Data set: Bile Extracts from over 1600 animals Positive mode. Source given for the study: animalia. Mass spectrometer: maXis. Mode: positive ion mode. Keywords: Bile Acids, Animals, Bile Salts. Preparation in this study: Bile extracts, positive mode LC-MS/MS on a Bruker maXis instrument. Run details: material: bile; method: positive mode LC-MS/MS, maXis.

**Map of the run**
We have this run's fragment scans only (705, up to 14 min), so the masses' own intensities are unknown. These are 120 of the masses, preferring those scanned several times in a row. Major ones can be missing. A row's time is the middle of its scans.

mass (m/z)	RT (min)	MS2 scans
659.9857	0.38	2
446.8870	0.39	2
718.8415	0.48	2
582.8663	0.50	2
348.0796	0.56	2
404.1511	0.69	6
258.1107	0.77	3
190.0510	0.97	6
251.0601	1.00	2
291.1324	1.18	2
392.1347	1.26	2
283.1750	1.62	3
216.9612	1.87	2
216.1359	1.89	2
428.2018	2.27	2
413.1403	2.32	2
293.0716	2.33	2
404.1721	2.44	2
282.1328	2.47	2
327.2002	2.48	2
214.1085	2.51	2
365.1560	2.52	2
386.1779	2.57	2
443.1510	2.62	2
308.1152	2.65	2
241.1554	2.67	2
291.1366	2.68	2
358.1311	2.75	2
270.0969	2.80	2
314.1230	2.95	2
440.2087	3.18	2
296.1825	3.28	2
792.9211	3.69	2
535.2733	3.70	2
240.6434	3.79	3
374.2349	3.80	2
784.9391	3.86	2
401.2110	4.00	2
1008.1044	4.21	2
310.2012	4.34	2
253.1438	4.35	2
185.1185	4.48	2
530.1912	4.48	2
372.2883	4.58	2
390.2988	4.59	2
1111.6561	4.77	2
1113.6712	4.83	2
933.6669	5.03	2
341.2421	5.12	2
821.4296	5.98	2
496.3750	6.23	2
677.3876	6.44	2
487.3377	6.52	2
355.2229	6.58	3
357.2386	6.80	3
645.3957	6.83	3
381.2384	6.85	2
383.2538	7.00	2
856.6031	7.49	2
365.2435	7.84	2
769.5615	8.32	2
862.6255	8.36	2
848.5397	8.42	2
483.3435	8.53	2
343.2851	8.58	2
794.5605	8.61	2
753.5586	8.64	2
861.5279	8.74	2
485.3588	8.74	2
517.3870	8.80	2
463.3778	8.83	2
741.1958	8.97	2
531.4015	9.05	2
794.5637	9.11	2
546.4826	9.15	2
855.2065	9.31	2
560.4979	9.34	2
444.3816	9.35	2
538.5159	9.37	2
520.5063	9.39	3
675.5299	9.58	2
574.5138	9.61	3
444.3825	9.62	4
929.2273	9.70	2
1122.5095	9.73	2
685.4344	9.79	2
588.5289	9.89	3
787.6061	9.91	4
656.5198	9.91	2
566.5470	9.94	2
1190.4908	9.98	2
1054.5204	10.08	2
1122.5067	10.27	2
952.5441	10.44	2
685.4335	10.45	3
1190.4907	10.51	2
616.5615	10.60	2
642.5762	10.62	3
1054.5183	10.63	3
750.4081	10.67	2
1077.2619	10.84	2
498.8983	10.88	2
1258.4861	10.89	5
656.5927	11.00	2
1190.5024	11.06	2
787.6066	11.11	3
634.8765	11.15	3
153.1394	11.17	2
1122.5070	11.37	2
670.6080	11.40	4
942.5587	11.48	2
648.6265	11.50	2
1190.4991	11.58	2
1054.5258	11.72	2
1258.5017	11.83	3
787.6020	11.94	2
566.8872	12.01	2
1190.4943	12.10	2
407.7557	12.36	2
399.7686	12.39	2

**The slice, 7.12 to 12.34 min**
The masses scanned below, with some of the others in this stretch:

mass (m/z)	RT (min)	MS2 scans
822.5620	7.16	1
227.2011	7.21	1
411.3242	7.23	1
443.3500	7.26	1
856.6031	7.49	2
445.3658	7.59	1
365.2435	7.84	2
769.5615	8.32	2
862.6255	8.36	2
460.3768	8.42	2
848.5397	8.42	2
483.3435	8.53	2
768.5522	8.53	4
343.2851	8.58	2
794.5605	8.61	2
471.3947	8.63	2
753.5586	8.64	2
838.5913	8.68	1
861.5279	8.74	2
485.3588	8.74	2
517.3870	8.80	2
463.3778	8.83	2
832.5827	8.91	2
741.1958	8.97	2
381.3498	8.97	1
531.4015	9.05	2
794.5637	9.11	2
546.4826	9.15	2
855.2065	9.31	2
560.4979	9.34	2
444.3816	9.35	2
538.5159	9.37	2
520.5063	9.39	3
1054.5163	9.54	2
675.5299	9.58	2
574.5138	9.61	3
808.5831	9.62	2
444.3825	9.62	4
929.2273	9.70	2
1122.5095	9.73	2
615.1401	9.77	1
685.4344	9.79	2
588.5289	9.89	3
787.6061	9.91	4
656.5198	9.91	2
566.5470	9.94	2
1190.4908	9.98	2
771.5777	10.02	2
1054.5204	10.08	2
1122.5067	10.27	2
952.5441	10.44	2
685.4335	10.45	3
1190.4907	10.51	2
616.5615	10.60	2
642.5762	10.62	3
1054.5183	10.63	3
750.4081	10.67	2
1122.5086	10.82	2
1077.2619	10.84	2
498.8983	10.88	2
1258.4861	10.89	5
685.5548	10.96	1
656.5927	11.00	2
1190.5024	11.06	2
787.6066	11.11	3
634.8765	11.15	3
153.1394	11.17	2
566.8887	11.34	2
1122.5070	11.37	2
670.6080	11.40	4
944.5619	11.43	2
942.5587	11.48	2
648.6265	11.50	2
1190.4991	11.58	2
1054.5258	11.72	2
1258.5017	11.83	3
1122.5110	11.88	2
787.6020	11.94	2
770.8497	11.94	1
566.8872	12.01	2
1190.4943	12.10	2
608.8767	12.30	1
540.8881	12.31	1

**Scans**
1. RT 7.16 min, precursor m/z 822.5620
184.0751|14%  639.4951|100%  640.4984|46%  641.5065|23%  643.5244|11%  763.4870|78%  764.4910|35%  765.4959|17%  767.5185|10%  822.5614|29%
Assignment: Ion C44H82NNaO9P+, likely [M+Na]+ of C44H82NO9P; structure open. Estimated probability 0.91. Likely class: Glycerophospholipids.
Fragment ions: 763.4870 C41H73NaO9P+ (loss of C3H9N) | 822.5614 precursor

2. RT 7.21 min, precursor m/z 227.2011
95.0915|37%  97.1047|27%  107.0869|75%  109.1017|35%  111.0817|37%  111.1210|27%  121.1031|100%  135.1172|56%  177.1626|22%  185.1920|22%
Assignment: Ion C14H27O2+, likely [M+H]+ of C14H26O2; structure open. Estimated probability 0.80.
Fragment ions: 107.0869 C8H11+ | 109.1017 C8H13+ (loss of C6H14O2) | 111.0817 C7H11O+ (loss of C7H16O) | 121.1031 C9H13+ | 185.1920 C12H25O+ (loss of C2H2O)

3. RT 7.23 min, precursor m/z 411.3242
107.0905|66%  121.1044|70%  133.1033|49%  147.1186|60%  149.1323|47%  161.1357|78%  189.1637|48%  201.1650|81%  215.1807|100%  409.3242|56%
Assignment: Ion formula C28H43O2+; adduct and structure open. This scan alone may not settle the call. Much of the strong signal is not assigned to this ion.

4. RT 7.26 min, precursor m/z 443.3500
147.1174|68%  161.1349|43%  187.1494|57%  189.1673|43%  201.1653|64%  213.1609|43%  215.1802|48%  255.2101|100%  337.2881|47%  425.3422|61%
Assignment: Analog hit: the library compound | CC(CCC(O)C(C)C(=O)O)C1CCC2C3C(O)CC4CC(O)CCC4(C)C3CCC12C | [M+H-2H2O]+ | delta +28.0313 | +C2H4. Ion formula C29H47O3+. The link is tentative.
Fragment ions: 147.1174 C11H15+ | 187.1494 C14H19+ | 201.1653 C15H21+ | 215.1802 C16H23+ | 255.2101 C19H27+ (loss of C10H20O3) | 425.3422 C29H45O2+ (loss of H2O)

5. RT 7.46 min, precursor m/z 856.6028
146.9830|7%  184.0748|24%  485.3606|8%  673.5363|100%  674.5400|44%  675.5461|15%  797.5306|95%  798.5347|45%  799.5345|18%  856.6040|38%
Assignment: Tentative composition C49H88KNO6P+. Another ion of the same compound would help confirm this. Estimated probability 0.58.
Fragment ions: 797.5306 C46H79KO6P+ (loss of C3H9N) | 856.6040 precursor

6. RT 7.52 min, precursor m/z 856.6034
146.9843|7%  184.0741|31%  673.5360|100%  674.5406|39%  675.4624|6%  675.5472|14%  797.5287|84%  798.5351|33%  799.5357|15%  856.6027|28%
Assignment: Formula: undetermined. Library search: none. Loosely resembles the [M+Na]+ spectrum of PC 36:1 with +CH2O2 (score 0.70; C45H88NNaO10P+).

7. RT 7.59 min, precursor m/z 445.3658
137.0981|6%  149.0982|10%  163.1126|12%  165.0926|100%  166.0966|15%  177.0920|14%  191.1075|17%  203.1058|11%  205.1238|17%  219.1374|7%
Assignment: Ion formula C29H49O3+; adduct and structure open. Estimated probability 1.00. Likely class: Prenol lipids.
Fragment ions: 137.0981 C9H13O+ | 149.0982 C10H13O+ | 163.1126 C11H15O+ | 165.0926 C10H13O2+ | 177.0920 C11H13O2+ | 191.1075 C12H15O2+ | 203.1058 C13H15O2+ | 205.1238 C13H17O2+ | 219.1374 C14H19O2+
Structure candidates for C29H48O3 [M+H]+, most likely first: Cc1c(C)c2c(c(C)c1O)CC(=O)C(C)(CCCC(C)CCCC(C)CCCC(C)C)O2: 7% | Cc1c(C)c2c(c(C)c1O)CCC(C)(CCCC(C)CCCC(C)CCCC(C)C=O)O2 (in silico): 5% | not listed: 88%

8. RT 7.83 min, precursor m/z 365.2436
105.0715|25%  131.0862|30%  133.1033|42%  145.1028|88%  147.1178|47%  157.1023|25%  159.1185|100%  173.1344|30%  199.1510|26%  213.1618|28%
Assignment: Fragments with one fitting formula: 157.1023 C12H13+, 147.1178 C11H15+, 131.0862 C10H11+. Formula: undetermined. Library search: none.

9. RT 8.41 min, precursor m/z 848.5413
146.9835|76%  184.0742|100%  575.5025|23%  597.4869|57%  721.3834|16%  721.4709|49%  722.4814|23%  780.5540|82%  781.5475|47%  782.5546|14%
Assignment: Tentative composition C45H80NNaO10P+. Another ion of the same compound would help confirm this. Estimated probability 0.80.

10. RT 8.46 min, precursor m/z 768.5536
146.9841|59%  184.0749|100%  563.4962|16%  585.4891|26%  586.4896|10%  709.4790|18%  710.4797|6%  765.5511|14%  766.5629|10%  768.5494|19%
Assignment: Tentative composition C43H79NO8P+. Estimated probability 0.52. Likely class: Glycerophospholipids.
Fragment ions: 146.9841 C4H4O4P+ | 585.4891 C38H65O4+ (loss of C5H14NO4P) | 709.4790 C40H70O8P+ (loss of C3H9N) | 768.5494 precursor

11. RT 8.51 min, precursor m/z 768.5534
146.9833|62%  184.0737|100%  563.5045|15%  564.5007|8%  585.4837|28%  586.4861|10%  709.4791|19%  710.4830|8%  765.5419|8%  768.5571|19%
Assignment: Tentative composition C43H79NO8P+. Estimated probability 0.52. Likely class: Glycerophospholipids.
Fragment ions: 146.9833 C4H4O4P+ | 184.0737 C5H15NO4P+ | 563.5045 C36H67O4+ | 564.5007 C35H66NO4+ | 709.4791 C40H70O8P+ (loss of C3H9N) | 768.5571 precursor

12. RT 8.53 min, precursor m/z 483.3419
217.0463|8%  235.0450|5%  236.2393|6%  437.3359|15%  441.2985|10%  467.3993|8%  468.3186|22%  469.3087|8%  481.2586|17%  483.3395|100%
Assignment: Tentatively glycocholic acid, CC(CCC(=O)NCC(=O)O)C1CCC2C3C(O)CC4CC(O)CCC4(C)C3CC(O)C12C or a related isomer (C26H43NO6, [M+NH4]+). Another ion of the same compound would help confirm this. Estimated probability 0.60.
Fragment ions: 217.0463 C7H9N2O6+ | 236.2393 C16H30N+ | 437.3359 C25H45N2O4+ (loss of CH2O2) | 441.2985 C23H41N2O6+ (loss of C3H6) | 483.3395 precursor

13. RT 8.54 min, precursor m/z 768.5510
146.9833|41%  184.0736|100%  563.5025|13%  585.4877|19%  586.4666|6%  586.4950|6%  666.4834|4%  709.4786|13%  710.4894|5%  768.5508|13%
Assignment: Tentative composition C43H79NO8P+.
Fragment ions: 146.9833 C4H4O4P+ | 184.0736 C5H15NO4P+ | 585.4877 C38H65O4+ (loss of C5H14NO4P) | 709.4786 C40H70O8P+ (loss of C3H9N) | 768.5508 precursor

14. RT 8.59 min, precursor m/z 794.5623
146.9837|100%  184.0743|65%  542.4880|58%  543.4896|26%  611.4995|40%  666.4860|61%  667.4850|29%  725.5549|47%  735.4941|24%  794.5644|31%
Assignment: Ion C45H81NO8P+, likely [M+H]+ of C45H80NO8P; structure open. Estimated probability 0.89. Likely class: Glycerophospholipids. This scan alone may not settle the call.
Fragment ions: 146.9837 C4H4O4P+ | 184.0743 C5H15NO4P+ | 666.4860 C38H69NO6P+ (loss of C7H12O2) | 667.4850 C42H68O4P+ | 725.5549 C42H78O7P+ (loss of C3H3NO) | 735.4941 C42H72O8P+ (loss of C3H9N) | 794.5644 precursor

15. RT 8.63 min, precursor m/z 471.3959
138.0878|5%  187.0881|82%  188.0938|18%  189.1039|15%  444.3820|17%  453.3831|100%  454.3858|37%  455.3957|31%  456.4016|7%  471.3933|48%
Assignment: Ion C30H51N2O2+, likely [M+H]+ of C30H50N2O2; structure open. Estimated probability 0.77.
Fragment ions: 187.0881 C11H11N2O+ | 189.1039 C11H13N2O+ | 444.3820 C29H50NO2+ (loss of HCN) | 453.3831 C30H49N2O+ (loss of H2O) | 471.3933 precursor

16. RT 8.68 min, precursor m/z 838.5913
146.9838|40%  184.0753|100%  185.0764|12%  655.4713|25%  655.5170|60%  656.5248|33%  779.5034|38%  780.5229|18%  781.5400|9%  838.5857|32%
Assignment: Tentative composition C47H85NO9P+. Estimated probability 0.55. Likely class: Glycerophospholipids.
Fragment ions: 146.9838 C4H4O4P+ | 655.4713 C37H68O7P+ (loss of C10H17NO2) | 780.5229 C43H75NO9P+ (loss of C4H10) | 781.5400 C44H78O9P+ (loss of C3H7N)

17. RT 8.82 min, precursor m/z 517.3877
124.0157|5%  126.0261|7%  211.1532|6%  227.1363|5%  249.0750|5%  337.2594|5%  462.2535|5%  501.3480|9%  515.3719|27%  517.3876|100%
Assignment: Tentative composition C30H54NaO5+. This scan alone may not settle the call.

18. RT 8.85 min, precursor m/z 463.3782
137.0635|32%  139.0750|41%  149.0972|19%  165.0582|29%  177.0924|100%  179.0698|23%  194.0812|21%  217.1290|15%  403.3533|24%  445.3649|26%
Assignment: Tentative composition C29H51O4+. Estimated probability 0.52.
Fragment ions: 139.0750 C8H11O2+ | 149.0972 C10H13O+ | 177.0924 C11H13O2+ | 179.0698 C10H11O3+ | 445.3649 C29H49O3+ (loss of H2O)
Structure candidates for C29H50O4 [M+H]+, most likely first: Alpha-Tocospiro A, CC(=O)C1(O)C(C)=C(C)C(=O)C12CCC(C)(CCCC(C)CCCC(C)CCCC(C)C)O2: 23% | CC(=O)C12OC(C)(CCCC(C)CCCC(C)CCCC(C)C)CCC1(O)C(=O)C(C)=C2C: 8% | CC1=C(C)C2(OO)OC(C)(CCCC(C)CCCC(C)CCCC(C)C)CCC2=C(C)C1=O: 3% | not listed: 66%

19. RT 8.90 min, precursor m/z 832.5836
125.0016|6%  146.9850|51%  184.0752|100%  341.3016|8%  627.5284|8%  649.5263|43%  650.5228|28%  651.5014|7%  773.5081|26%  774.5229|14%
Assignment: Tentative composition C46H84NNaO8P+. Estimated probability 0.61. Likely class: Glycerophospholipids.
Fragment ions: 146.9850 C4H4O4P+ | 650.5228 C37H74NNaO4P+ (loss of C9H10O4) | 773.5081 C43H75NaO8P+ (loss of C3H9N)

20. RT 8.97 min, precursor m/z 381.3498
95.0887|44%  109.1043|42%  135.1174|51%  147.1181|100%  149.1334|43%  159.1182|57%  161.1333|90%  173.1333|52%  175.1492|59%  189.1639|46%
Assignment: Ion formula C28H45+; adduct and structure open. Estimated probability 1.00. Likely class: Steroids and steroid derivatives.
Fragment ions: 135.1174 C10H15+ | 147.1181 C11H15+ | 149.1334 C11H17+ | 159.1182 C12H15+ | 161.1333 C12H17+ | 173.1333 C13H17+ | 175.1492 C13H19+ | 189.1639 C14H21+ (loss of C14H24)
Structure candidates, most likely first: 24-Methylenecholesterol, C=C(CCC(C)C1CCC2C3CC=C4CC(O)CCC4(C)C3CCC12C)C(C)C as [M+H-H2O]+: 7% | CC(CC1=CCCCC1)C1CCC2C3CC=C4CCCCC4(C)C3CCC12C as [M+H]+: 4% | CC(C=CC(C)C(C)C)=C1CCC2C3CC=C4CCCCC4(C)C3CCC12C as [M+H]+: 3% | CCC(C)(O)CCCC(C)C1CCC2C3CC=C4CC(O)CCC4(C)C3CCC12C as [M+H-2H2O]+: 3% | not listed: 83%

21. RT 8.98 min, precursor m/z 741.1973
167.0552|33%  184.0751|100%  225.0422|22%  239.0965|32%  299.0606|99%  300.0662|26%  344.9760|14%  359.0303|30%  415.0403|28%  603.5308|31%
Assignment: Likely siloxane background ion. Estimated probability 0.95.

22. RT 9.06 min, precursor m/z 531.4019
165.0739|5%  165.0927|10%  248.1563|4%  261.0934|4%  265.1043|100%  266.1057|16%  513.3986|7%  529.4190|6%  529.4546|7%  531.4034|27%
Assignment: Ion formula C33H55O5+; adduct and structure open. Much of the strong signal is not assigned to this ion.

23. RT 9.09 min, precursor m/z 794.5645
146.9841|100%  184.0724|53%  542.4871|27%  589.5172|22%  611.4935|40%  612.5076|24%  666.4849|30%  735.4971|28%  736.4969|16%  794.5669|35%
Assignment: Ion C45H81NO8P+, likely [M+H]+ of C45H80NO8P; structure open. Estimated probability 0.76. Likely class: Glycerophospholipids.
Fragment ions: 146.9841 C4H4O4P+ | 184.0724 C5H15NO4P+ | 666.4849 C38H69NO6P+ (loss of C7H12O2) | 735.4971 C42H72O8P+ (loss of C3H9N) | 736.4969 C41H71NO8P+ (loss of C4H10) | 794.5669 precursor

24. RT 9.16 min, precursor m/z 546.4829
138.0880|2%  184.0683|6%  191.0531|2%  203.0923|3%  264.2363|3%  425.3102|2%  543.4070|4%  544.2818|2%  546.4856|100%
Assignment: Tentative composition C35H64NO3+. This scan alone may not settle the call.

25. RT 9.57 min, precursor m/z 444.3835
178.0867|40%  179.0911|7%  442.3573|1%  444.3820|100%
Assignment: Tentative composition C29H50NO2+. This scan alone may not settle the call. Estimated probability 0.70.
Fragment ions: 178.0867 C10H12NO2+ | 444.3820 precursor
Structure candidates for C29H49NO2 [M+H]+, most likely first: Cc1c(C)c2c(c(C)c1N=O)CCC(C)(CCCC(C)CCCC(C)CCCC(C)C)O2: 30% | not listed: 70%

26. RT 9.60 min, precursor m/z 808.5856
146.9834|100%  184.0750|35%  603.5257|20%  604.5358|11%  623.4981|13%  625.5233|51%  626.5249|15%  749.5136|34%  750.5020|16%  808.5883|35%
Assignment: A weak lead: PC 38:5, C46H82NO8P, [M+H]+. This scan alone may not settle the call. Estimated probability 0.63.
Fragment ions: 146.9834 C4H4O4P+ | 623.4981 C34H72O7P+ (loss of C12H11NO) | 749.5136 C43H74O8P+ (loss of C3H9N) | 750.5020 C42H73NO8P+ (loss of C4H10) | 808.5883 precursor

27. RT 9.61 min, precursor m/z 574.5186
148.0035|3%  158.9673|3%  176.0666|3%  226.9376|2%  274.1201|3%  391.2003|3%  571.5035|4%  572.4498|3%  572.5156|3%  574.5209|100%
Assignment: Ion formula C35H69NNaO3+; adduct and structure open. Another ion of the same compound would help confirm this.

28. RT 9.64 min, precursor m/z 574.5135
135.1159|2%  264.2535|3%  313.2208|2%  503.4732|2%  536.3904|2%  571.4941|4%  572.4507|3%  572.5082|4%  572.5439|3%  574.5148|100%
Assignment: Ion formula C35H69NNaO3+; adduct and structure open. Another ion of the same compound would help confirm this.

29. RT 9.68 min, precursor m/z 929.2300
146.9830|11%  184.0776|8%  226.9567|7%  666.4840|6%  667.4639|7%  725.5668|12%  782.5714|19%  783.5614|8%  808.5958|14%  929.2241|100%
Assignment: Likely siloxane background ion. This scan alone may not settle the call. Estimated probability 0.92.

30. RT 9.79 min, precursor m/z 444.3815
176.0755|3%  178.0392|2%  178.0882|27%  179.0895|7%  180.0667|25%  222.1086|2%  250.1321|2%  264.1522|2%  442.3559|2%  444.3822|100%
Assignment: Tentative composition C29H50NO2+. This scan alone may not settle the call.

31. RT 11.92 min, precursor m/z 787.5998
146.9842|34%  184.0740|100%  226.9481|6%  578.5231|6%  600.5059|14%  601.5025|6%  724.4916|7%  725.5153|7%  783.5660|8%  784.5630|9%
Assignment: Tentative composition C44H85NO8P+. What was isolated is the M+1 isotope of that ion. Estimated probability 0.65.

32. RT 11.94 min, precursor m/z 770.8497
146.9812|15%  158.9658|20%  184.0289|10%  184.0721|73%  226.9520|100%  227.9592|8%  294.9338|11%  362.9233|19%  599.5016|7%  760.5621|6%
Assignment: Likely salt cluster ion. Estimated probability 0.90.

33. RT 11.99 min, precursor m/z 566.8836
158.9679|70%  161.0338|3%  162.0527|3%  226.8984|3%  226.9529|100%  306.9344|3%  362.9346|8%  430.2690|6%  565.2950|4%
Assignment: Likely inorganic or metal-containing ion. Estimated probability 0.80.

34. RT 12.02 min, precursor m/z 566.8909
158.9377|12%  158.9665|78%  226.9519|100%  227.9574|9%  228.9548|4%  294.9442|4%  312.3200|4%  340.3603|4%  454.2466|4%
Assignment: Likely salt cluster ion. Estimated probability 0.80.

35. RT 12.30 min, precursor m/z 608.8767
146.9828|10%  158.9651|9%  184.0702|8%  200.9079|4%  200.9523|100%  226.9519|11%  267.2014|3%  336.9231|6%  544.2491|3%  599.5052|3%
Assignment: Likely inorganic or metal-containing ion. Estimated probability 0.80.

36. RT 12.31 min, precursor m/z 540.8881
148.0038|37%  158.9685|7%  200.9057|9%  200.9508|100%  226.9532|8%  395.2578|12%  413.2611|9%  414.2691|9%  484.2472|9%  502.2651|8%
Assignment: Likely inorganic or metal-containing ion. This scan alone may not settle the call. Estimated probability 0.78.

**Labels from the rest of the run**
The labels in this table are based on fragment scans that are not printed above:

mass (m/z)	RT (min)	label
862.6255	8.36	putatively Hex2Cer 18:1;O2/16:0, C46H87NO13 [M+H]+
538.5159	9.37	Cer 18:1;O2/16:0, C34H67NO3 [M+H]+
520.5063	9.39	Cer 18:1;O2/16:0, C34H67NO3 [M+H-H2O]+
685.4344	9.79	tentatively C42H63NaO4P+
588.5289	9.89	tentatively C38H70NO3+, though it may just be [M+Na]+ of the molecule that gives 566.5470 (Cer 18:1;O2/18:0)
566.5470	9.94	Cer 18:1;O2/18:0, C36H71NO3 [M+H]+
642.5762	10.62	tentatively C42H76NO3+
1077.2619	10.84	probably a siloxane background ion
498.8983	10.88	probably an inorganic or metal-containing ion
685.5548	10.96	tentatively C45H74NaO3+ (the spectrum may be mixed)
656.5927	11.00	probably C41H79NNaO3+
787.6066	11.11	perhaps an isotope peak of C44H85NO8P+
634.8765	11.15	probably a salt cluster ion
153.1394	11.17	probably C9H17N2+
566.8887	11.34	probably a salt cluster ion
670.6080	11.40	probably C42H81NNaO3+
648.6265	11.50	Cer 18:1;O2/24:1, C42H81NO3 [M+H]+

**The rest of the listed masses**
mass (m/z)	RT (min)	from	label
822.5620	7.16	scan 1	probably C44H82NO9P [M+Na]+
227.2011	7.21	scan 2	probably C14H26O2 [M+H]+
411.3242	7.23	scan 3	probably C28H43O2+ (the spectrum may be mixed)
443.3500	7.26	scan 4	C29H47O3+
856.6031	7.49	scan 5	tentatively C49H88KNO6P+
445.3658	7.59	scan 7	C29H49O3+
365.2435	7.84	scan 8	unknown
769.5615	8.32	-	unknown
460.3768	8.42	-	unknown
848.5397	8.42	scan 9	tentatively C45H80NNaO10P+
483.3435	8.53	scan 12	tentatively glycocholic acid or an isomer, C26H43NO6 [M+NH4]+
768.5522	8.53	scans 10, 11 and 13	tentatively C43H79NO8P+
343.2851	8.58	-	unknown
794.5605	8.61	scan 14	probably C45H80NO8P [M+H]+
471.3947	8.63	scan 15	probably C30H50N2O2 [M+H]+
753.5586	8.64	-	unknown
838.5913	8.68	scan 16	tentatively C47H85NO9P+
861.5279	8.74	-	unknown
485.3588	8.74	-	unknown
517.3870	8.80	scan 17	tentatively C30H54NaO5+
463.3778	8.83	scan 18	tentatively C29H51O4+
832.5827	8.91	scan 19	tentatively C46H84NNaO8P+
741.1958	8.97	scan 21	probably a siloxane background ion
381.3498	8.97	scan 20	C28H45+
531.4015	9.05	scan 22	probably C33H55O5+ (the spectrum may be mixed)
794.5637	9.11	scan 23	probably C45H80NO8P [M+H]+
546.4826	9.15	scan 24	tentatively C35H64NO3+
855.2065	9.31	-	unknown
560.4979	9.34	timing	probably [M+Na]+ of the molecule that gives 538.5159 (Cer 18:1;O2/16:0)
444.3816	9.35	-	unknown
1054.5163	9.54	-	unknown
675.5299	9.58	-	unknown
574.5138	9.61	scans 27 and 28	probably C35H69NNaO3+
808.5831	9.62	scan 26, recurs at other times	tentatively PC 38:5, C46H82NO8P [M+H]+ (perhaps background, or a peak's tail)
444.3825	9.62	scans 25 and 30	tentatively C29H50NO2+
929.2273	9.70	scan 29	probably a siloxane background ion
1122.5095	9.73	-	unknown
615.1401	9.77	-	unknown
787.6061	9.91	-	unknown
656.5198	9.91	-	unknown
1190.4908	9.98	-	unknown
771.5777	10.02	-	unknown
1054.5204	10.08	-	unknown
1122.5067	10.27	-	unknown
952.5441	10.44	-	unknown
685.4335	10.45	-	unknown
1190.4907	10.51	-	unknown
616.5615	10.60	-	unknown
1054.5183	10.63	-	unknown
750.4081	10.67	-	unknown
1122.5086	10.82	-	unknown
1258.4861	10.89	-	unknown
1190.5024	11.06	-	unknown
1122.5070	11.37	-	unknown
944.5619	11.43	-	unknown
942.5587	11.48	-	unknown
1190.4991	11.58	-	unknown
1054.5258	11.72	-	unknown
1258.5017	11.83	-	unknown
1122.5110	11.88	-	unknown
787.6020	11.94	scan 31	perhaps an isotope peak of C44H85NO8P+
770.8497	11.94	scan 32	probably a salt cluster ion
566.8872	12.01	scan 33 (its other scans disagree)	probably an inorganic or metal-containing ion
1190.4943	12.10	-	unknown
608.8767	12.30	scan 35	probably an inorganic or metal-containing ion
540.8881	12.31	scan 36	probably an inorganic or metal-containing ion

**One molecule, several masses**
- At 9.37 min, 2 masses probably come from one molecule, Cer 18:1;O2/16:0 (C34H67NO3): 538.5159 [M+H]+ and 560.4979 [M+Na]+.